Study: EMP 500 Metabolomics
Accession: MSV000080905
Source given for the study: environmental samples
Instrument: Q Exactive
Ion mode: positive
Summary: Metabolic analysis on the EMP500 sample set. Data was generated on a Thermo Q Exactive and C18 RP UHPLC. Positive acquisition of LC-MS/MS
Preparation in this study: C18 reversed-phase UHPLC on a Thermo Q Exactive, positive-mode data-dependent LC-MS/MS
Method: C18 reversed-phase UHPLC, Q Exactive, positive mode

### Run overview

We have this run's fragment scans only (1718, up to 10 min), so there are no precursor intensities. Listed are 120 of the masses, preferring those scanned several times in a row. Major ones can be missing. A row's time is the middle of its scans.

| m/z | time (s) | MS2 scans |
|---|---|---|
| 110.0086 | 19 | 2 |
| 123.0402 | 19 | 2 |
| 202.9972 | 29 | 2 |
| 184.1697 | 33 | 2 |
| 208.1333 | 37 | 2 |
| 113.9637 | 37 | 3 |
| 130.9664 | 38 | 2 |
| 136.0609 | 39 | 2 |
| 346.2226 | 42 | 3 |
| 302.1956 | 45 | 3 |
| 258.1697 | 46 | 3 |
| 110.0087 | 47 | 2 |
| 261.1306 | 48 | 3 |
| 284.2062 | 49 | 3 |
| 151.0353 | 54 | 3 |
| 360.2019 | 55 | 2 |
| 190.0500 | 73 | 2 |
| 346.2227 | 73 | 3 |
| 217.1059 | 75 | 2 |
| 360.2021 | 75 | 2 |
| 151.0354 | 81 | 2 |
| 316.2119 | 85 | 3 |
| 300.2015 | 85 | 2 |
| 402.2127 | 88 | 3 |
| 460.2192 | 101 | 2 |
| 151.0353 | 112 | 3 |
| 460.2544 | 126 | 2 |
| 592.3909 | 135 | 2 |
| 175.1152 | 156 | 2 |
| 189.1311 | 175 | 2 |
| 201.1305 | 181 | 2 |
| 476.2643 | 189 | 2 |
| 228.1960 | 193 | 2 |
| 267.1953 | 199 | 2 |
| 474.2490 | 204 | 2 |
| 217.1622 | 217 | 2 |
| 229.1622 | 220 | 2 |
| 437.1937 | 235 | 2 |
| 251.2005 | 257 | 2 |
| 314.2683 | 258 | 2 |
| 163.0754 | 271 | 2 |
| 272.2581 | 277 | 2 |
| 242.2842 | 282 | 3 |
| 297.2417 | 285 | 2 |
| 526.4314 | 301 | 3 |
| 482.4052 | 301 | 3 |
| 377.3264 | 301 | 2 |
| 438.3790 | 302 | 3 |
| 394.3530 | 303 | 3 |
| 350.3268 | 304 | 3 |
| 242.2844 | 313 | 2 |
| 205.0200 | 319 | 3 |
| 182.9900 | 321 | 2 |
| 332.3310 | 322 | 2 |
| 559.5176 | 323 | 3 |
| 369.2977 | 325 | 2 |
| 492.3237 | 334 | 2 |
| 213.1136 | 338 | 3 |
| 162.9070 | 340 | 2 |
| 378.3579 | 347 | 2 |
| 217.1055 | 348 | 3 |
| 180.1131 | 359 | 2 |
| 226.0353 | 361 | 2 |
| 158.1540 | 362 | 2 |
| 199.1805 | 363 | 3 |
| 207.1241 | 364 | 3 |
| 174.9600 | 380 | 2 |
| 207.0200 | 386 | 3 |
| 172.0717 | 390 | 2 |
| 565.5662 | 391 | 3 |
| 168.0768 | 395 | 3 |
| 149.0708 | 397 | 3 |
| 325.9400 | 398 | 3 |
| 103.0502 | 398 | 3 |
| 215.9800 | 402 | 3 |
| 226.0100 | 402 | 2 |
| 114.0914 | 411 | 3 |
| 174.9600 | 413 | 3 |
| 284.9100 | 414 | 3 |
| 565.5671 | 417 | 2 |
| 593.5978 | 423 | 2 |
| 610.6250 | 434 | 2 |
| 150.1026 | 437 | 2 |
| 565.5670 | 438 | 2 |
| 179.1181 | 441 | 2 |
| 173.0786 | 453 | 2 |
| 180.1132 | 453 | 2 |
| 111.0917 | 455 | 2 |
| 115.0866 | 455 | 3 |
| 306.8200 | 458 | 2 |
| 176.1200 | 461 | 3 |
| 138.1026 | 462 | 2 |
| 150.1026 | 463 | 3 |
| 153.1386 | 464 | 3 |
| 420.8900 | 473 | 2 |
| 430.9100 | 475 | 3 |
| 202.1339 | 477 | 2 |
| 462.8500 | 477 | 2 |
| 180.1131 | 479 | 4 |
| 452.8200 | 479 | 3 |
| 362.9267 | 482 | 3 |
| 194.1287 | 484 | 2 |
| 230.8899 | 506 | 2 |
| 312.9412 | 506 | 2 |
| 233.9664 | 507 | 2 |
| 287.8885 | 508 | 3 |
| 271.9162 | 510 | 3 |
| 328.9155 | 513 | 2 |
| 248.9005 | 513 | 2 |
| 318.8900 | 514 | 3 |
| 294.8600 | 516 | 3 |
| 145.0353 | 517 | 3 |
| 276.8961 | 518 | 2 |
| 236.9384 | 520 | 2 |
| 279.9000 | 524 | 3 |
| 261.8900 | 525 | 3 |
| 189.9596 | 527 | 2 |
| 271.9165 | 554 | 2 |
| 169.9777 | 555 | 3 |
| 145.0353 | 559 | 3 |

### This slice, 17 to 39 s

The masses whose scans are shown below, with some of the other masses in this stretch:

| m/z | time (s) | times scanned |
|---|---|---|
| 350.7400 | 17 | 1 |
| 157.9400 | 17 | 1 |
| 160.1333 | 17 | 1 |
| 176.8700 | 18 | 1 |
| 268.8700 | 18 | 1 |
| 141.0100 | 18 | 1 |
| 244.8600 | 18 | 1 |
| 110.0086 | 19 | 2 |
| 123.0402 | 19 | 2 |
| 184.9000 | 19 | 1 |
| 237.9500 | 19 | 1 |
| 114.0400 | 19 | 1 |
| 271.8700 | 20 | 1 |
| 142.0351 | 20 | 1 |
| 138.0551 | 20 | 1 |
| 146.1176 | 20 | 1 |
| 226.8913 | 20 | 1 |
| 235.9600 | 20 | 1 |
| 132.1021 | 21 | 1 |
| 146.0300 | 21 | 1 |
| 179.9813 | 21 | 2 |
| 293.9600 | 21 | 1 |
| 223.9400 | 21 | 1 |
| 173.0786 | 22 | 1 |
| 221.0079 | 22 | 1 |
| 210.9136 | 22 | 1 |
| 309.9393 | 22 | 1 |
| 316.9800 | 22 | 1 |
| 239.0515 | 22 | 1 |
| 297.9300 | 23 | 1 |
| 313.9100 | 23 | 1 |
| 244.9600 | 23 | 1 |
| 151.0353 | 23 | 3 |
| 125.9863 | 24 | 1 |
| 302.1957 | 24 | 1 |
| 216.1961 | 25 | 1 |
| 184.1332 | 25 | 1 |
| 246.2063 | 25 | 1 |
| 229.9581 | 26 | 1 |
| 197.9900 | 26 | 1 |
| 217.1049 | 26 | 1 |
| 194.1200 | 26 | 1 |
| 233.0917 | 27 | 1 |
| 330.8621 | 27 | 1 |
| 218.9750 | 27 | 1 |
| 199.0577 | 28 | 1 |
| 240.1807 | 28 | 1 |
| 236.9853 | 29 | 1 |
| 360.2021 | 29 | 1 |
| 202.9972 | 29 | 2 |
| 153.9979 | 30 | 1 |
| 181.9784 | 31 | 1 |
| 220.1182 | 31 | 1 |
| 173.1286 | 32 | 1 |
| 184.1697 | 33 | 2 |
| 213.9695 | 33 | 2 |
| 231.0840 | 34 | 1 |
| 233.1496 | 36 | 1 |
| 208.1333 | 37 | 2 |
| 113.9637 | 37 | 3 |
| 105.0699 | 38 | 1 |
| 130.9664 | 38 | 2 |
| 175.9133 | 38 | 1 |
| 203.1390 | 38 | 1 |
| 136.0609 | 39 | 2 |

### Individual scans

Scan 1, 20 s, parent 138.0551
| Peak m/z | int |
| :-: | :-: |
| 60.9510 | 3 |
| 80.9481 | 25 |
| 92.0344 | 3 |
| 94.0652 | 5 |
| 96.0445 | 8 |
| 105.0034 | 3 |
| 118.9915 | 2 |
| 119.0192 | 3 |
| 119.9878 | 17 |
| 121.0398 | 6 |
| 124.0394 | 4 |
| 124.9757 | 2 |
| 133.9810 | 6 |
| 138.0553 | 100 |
Ion formula probably C7H8NO2+.

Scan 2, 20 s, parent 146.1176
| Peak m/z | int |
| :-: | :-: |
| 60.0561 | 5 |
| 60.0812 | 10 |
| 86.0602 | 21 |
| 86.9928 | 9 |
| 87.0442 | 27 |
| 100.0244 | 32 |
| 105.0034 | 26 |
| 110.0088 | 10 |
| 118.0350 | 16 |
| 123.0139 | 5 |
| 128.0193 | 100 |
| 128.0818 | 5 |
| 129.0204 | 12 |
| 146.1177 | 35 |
Ion formula probably C7H16NO2+. Much of the strong signal is not assigned to this ion.

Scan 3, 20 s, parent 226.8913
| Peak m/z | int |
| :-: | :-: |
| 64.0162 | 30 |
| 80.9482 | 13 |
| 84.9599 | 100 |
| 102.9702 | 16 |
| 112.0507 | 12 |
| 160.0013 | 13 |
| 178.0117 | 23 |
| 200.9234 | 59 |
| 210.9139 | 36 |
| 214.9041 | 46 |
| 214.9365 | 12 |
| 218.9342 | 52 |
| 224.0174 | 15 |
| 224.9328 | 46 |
Likely inorganic or metal-containing ion. (p = 0.65)

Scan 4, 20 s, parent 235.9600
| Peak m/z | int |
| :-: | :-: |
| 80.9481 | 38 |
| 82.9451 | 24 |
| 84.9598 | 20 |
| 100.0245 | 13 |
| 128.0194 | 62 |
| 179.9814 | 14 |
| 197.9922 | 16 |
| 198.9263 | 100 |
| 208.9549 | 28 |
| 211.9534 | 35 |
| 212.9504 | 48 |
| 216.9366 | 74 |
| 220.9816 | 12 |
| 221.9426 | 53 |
Likely inorganic or metal-containing ion. (p = 0.80)

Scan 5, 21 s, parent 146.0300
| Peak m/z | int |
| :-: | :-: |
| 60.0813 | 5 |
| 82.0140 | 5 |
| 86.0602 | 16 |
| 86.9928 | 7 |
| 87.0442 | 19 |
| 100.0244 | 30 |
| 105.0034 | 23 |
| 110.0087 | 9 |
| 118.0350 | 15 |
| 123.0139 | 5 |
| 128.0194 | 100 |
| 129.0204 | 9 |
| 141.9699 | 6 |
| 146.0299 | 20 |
Likely magnesium adduct ion: MgC3H8NO4+. (p = 0.51)

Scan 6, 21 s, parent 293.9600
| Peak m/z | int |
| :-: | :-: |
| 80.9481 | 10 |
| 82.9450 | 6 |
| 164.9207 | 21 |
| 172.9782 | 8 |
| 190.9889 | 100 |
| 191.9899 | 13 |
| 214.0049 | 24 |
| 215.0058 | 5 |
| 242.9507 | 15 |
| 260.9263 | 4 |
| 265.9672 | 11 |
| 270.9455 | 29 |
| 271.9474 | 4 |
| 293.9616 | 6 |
Likely inorganic or metal-containing ion. (p = 0.80)

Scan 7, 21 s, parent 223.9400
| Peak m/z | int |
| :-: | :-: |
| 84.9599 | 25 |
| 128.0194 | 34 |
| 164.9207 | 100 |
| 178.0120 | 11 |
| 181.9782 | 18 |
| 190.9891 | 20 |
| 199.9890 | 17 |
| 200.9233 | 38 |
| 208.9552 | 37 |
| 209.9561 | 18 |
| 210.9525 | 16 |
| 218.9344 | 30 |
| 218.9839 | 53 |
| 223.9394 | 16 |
Likely inorganic or metal-containing ion. (p = 0.80)

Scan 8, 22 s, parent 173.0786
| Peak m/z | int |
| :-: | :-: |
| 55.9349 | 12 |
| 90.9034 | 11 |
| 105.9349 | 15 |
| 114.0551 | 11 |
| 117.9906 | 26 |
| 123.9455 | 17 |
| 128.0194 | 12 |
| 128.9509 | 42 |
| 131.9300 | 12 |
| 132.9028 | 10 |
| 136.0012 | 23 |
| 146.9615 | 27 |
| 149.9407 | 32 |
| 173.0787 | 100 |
Likely inorganic or metal-containing ion. (p = 0.80)

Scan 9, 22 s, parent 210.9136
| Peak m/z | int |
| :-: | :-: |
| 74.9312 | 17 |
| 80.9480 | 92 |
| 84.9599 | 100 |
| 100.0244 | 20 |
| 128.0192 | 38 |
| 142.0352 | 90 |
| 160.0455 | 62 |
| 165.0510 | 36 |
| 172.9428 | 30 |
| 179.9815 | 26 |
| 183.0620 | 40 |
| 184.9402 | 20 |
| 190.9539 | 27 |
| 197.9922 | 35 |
Likely inorganic or metal-containing ion. A better scan would help confirm this. (p = 0.78)

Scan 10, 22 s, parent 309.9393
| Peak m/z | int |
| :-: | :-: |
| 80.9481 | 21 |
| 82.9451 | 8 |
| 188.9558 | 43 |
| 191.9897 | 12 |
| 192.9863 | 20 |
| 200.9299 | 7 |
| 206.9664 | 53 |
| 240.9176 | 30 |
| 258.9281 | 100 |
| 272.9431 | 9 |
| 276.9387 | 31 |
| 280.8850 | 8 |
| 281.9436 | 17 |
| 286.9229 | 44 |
Likely inorganic or metal-containing ion. (p = 0.80)

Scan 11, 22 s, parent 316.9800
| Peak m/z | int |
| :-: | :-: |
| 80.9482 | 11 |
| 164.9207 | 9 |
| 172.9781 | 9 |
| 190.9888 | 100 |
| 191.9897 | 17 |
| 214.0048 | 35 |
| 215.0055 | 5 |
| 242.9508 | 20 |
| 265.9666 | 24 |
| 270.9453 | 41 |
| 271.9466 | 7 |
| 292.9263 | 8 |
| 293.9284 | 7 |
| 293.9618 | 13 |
Likely inorganic or metal-containing ion. A better scan would help confirm this. (p = 0.75)

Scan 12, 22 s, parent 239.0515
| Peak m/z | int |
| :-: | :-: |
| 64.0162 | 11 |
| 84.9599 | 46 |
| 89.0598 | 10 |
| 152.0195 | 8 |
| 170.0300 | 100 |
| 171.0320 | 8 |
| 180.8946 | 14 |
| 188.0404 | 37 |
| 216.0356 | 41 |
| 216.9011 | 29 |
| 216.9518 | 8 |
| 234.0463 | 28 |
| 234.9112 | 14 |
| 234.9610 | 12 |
Fragments with one fitting formula: 89.0598 C4H9O2+.

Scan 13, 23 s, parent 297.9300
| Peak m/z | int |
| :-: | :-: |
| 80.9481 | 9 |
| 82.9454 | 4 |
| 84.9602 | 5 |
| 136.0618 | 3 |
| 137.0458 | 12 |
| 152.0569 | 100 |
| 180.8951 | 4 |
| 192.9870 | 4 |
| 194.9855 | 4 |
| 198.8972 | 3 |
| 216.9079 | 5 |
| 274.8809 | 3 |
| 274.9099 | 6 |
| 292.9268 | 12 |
Likely inorganic or metal-containing ion. A better scan would help confirm this. (p = 0.78)

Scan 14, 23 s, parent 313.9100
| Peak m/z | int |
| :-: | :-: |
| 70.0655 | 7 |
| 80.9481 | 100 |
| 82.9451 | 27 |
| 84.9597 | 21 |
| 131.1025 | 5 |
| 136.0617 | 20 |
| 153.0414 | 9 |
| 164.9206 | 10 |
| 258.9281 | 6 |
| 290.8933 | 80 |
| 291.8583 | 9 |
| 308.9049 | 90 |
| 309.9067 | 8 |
Likely inorganic or metal-containing ion. (p = 0.80)

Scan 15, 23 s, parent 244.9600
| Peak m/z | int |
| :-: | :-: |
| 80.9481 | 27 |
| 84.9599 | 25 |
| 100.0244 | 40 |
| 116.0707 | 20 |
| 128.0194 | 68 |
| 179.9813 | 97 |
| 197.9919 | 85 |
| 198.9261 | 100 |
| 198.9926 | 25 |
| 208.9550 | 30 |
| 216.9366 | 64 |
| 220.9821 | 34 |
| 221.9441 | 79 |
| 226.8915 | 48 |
Likely inorganic or metal-containing ion. (p = 0.80)

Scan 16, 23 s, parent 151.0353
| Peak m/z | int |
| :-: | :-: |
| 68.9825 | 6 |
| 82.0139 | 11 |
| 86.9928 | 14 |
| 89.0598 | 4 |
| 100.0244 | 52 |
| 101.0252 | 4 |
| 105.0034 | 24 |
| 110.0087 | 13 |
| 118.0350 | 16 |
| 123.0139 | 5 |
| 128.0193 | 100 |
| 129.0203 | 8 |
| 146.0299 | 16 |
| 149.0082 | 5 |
Likely magnesium adduct ion: MgC5H7N2O2+. (p = 0.79)

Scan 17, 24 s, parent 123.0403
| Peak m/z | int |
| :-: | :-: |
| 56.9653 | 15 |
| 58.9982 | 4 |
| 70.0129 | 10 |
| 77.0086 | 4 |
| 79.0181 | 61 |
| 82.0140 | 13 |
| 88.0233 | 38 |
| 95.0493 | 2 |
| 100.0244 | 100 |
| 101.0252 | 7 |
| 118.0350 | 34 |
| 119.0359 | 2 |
Likely magnesium adduct ion: MgC4H7N2O+. A better scan would help confirm this. (p = 0.90)

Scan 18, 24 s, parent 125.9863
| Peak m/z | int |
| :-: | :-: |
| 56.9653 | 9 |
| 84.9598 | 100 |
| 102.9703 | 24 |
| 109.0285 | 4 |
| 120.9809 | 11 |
Likely calcium adduct ion: CaC3H4NO2+. (p = 0.65)

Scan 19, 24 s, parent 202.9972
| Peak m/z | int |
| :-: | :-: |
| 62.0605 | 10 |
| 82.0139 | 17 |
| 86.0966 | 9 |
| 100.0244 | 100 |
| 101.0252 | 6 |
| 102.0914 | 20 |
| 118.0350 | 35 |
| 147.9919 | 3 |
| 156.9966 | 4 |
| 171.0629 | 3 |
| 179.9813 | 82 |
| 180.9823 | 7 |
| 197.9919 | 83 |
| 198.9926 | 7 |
Unassigned.

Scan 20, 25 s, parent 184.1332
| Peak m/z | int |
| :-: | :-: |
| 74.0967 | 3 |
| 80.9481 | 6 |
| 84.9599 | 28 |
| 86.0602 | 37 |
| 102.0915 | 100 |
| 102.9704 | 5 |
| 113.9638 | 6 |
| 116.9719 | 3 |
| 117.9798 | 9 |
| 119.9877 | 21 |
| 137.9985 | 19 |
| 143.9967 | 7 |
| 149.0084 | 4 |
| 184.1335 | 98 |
C10H18NO2+; most likely C10H17NO2 as [M+H]+. No structure assigned. (p = 0.82).
Peak formulas, by exact mass: 184.1335 C10H18NO2+ (precursor); 102.0915 C5H12NO+ (loss of C5H6O); 86.0602 C4H8NO+ (loss of C6H10O)

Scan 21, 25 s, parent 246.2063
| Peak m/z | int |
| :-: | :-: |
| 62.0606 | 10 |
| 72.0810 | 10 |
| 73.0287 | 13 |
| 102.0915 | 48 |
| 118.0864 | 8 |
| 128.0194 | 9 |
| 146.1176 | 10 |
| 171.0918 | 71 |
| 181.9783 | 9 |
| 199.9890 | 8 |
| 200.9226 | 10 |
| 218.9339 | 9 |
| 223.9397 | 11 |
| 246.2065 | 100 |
Ion formula probably C13H28NO3+. A better scan would help confirm this.

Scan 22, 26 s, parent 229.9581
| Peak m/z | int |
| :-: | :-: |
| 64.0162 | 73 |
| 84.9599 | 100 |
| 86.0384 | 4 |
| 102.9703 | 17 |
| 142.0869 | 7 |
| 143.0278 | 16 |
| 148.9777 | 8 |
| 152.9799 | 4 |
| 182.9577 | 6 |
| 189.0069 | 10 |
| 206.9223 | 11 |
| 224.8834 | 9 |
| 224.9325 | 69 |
Likely inorganic or metal-containing ion. (p = 0.80)

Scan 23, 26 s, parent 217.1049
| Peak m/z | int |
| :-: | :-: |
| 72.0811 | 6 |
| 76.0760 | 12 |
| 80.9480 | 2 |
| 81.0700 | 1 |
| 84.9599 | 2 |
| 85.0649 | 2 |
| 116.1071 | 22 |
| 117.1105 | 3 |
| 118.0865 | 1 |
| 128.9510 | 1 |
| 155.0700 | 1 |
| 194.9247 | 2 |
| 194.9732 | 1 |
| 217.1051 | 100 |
Ion formula probably C9H14N4NaO+. A better scan would help confirm this.

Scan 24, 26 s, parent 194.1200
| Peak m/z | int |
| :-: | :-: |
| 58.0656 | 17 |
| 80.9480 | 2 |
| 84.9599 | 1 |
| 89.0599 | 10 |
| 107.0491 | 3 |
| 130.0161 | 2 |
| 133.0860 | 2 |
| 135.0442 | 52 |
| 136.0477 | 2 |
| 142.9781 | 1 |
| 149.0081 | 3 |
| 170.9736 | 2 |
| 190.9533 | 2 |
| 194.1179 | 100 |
C11H16NO2+; most likely C11H15NO2 as [M+H]+. No structure assigned. (p = 0.83).
Peak formulas, by exact mass: 194.1179 C11H16NO2+ (precursor); 135.0442 C8H7O2+ (loss of C3H9N); 107.0491 C7H7O+ (loss of C4H9NO); 58.0656 C3H8N+
Possible structures for C11H15NO2 [M+H]+ (probability): Butyl 4-aminobenzoate, CCCCOC(=O)c1ccc(N)cc1 0.20; pentyl pyridine-4-carboxylate, CCCCCOC(=O)c1ccncc1 0.04; not listed 0.76

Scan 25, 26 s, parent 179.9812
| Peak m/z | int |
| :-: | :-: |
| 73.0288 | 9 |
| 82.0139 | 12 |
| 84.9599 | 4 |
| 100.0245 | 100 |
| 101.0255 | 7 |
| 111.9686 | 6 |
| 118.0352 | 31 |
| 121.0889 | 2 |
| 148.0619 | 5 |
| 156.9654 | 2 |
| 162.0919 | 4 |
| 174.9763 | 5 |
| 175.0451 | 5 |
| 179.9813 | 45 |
Precursor loses SO3 to 100.0245.

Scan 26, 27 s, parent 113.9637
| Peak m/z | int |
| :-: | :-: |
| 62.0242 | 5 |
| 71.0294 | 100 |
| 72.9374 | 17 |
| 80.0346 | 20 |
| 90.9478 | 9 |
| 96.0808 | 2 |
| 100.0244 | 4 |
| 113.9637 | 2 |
Likely iron adduct ion: FeC2H4NO+. A better scan would help confirm this. (p = 0.94)

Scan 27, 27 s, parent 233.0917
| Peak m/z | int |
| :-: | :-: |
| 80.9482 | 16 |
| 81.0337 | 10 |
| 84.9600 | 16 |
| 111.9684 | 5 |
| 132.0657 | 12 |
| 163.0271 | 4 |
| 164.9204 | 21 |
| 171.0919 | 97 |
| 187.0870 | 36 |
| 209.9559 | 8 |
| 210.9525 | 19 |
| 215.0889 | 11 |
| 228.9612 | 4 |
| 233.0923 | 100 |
Composition C12H13N2O3+; not identified further. (p = 0.99).
Peak formulas, by exact mass: 233.0923 C12H13N2O3+ (precursor); 187.0870 C11H11N2O+ (loss of CH2O2); 171.0919 C11H11N2+ (loss of CH2O3); 81.0337 C5H5O+

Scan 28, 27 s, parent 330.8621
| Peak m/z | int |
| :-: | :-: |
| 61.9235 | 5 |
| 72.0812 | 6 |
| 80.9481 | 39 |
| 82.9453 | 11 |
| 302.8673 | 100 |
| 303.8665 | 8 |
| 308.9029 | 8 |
Likely inorganic or metal-containing ion. (p = 0.80)

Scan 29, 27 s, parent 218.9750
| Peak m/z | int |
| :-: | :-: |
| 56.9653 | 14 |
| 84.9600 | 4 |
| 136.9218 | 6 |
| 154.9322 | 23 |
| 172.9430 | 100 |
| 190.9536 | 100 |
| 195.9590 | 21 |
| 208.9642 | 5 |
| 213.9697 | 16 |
Likely inorganic or metal-containing ion. (p = 0.80)

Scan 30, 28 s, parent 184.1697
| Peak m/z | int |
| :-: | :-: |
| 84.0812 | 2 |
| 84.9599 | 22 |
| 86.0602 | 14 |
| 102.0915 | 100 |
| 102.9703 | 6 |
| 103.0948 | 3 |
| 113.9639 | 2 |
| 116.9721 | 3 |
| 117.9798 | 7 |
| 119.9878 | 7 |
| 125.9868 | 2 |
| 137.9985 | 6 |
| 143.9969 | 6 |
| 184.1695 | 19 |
C11H22NO+; most likely C11H21NO as [M+H]+. No structure assigned. (p = 0.80).
Peak formulas, by exact mass: 184.1695 C11H22NO+ (precursor); 102.0915 C5H12NO+ (loss of C6H10); 86.0602 C4H8NO+ (loss of C7H14)

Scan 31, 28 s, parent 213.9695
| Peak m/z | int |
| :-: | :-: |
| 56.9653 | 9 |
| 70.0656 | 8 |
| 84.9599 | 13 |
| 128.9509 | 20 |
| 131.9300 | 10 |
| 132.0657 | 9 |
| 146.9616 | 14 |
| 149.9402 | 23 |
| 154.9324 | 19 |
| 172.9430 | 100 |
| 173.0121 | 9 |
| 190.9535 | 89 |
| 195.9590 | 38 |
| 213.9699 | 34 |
Likely inorganic or metal-containing ion. (p = 0.80)

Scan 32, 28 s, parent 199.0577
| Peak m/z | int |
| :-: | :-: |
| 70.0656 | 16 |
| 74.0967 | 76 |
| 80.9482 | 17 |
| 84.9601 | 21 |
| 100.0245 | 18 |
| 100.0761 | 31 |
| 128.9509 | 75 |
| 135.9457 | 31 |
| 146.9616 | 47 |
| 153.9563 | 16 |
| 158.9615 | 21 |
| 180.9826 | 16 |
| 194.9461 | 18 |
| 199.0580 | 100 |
Unassigned.

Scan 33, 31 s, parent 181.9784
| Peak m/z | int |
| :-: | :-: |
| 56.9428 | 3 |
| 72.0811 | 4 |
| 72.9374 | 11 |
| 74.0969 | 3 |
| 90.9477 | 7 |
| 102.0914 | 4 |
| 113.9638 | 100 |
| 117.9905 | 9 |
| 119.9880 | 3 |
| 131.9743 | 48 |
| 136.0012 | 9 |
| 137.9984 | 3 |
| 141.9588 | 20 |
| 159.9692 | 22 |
Likely inorganic or metal-containing ion. (p = 0.80)

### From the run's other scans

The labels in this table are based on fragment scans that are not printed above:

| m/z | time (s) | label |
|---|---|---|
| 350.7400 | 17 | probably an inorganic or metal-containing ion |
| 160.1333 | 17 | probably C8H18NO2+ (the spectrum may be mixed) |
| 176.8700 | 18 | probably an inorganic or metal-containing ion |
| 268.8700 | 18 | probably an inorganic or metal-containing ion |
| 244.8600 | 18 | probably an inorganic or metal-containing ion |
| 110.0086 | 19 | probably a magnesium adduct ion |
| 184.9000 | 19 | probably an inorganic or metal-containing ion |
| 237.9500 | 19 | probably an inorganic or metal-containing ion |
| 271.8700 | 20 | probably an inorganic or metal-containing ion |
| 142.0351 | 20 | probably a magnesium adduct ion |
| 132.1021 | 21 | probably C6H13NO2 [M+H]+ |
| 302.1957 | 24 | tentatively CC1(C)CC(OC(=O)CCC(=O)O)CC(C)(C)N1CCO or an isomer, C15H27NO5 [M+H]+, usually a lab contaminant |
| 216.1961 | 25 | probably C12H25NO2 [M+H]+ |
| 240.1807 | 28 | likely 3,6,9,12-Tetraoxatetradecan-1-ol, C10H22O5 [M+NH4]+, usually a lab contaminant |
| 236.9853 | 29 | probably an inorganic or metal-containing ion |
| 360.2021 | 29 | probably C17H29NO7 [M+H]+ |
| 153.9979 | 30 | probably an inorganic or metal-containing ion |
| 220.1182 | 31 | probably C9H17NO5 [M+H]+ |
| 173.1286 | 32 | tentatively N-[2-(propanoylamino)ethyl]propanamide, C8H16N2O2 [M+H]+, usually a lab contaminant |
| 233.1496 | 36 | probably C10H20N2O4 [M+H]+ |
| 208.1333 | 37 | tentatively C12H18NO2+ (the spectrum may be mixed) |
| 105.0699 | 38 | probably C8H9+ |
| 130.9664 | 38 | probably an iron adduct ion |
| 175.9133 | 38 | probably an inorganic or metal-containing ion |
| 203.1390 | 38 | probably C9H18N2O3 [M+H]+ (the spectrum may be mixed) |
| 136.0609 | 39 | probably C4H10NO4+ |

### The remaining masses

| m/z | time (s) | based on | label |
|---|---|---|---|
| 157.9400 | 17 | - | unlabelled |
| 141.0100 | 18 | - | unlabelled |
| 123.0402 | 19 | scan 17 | probably a magnesium adduct ion |
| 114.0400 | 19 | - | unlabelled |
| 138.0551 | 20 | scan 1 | tentatively C7H8NO2+ |
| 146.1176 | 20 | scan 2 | tentatively C7H16NO2+ (the spectrum may be mixed) |
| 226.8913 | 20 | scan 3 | probably an inorganic or metal-containing ion |
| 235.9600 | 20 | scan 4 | probably an inorganic or metal-containing ion |
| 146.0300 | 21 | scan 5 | probably a magnesium adduct ion |
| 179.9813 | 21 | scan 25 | unlabelled |
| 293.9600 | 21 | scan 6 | probably an inorganic or metal-containing ion |
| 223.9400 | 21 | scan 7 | probably an inorganic or metal-containing ion |
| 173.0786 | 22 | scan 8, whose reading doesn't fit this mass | unlabelled |
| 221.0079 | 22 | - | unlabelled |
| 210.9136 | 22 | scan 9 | probably an inorganic or metal-containing ion |
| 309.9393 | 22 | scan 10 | probably an inorganic or metal-containing ion |
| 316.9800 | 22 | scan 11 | probably an inorganic or metal-containing ion |
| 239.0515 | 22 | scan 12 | unlabelled |
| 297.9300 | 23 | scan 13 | probably an inorganic or metal-containing ion |
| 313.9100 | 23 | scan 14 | probably an inorganic or metal-containing ion |
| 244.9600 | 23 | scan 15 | probably an inorganic or metal-containing ion |
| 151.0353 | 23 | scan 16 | probably a magnesium adduct ion |
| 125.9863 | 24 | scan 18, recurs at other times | probably a calcium adduct ion (perhaps background, or a peak's tail) |
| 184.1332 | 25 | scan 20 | probably C10H17NO2 [M+H]+ |
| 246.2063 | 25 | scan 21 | tentatively C13H28NO3+ |
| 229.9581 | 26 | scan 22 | probably an inorganic or metal-containing ion |
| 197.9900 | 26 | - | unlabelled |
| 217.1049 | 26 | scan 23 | tentatively C9H14N4NaO+ |
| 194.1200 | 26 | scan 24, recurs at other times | probably C11H15NO2 [M+H]+ (perhaps background, or a peak's tail) |
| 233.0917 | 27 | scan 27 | C12H13N2O3+ |
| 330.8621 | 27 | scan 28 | probably an inorganic or metal-containing ion |
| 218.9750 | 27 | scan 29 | probably an inorganic or metal-containing ion |
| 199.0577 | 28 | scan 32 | unlabelled |
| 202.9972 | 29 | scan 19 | unlabelled |
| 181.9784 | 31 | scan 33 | probably an inorganic or metal-containing ion |
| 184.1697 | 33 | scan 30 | probably C11H21NO [M+H]+ |
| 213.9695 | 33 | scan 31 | probably an inorganic or metal-containing ion |
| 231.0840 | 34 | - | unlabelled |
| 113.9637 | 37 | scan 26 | probably an iron adduct ion |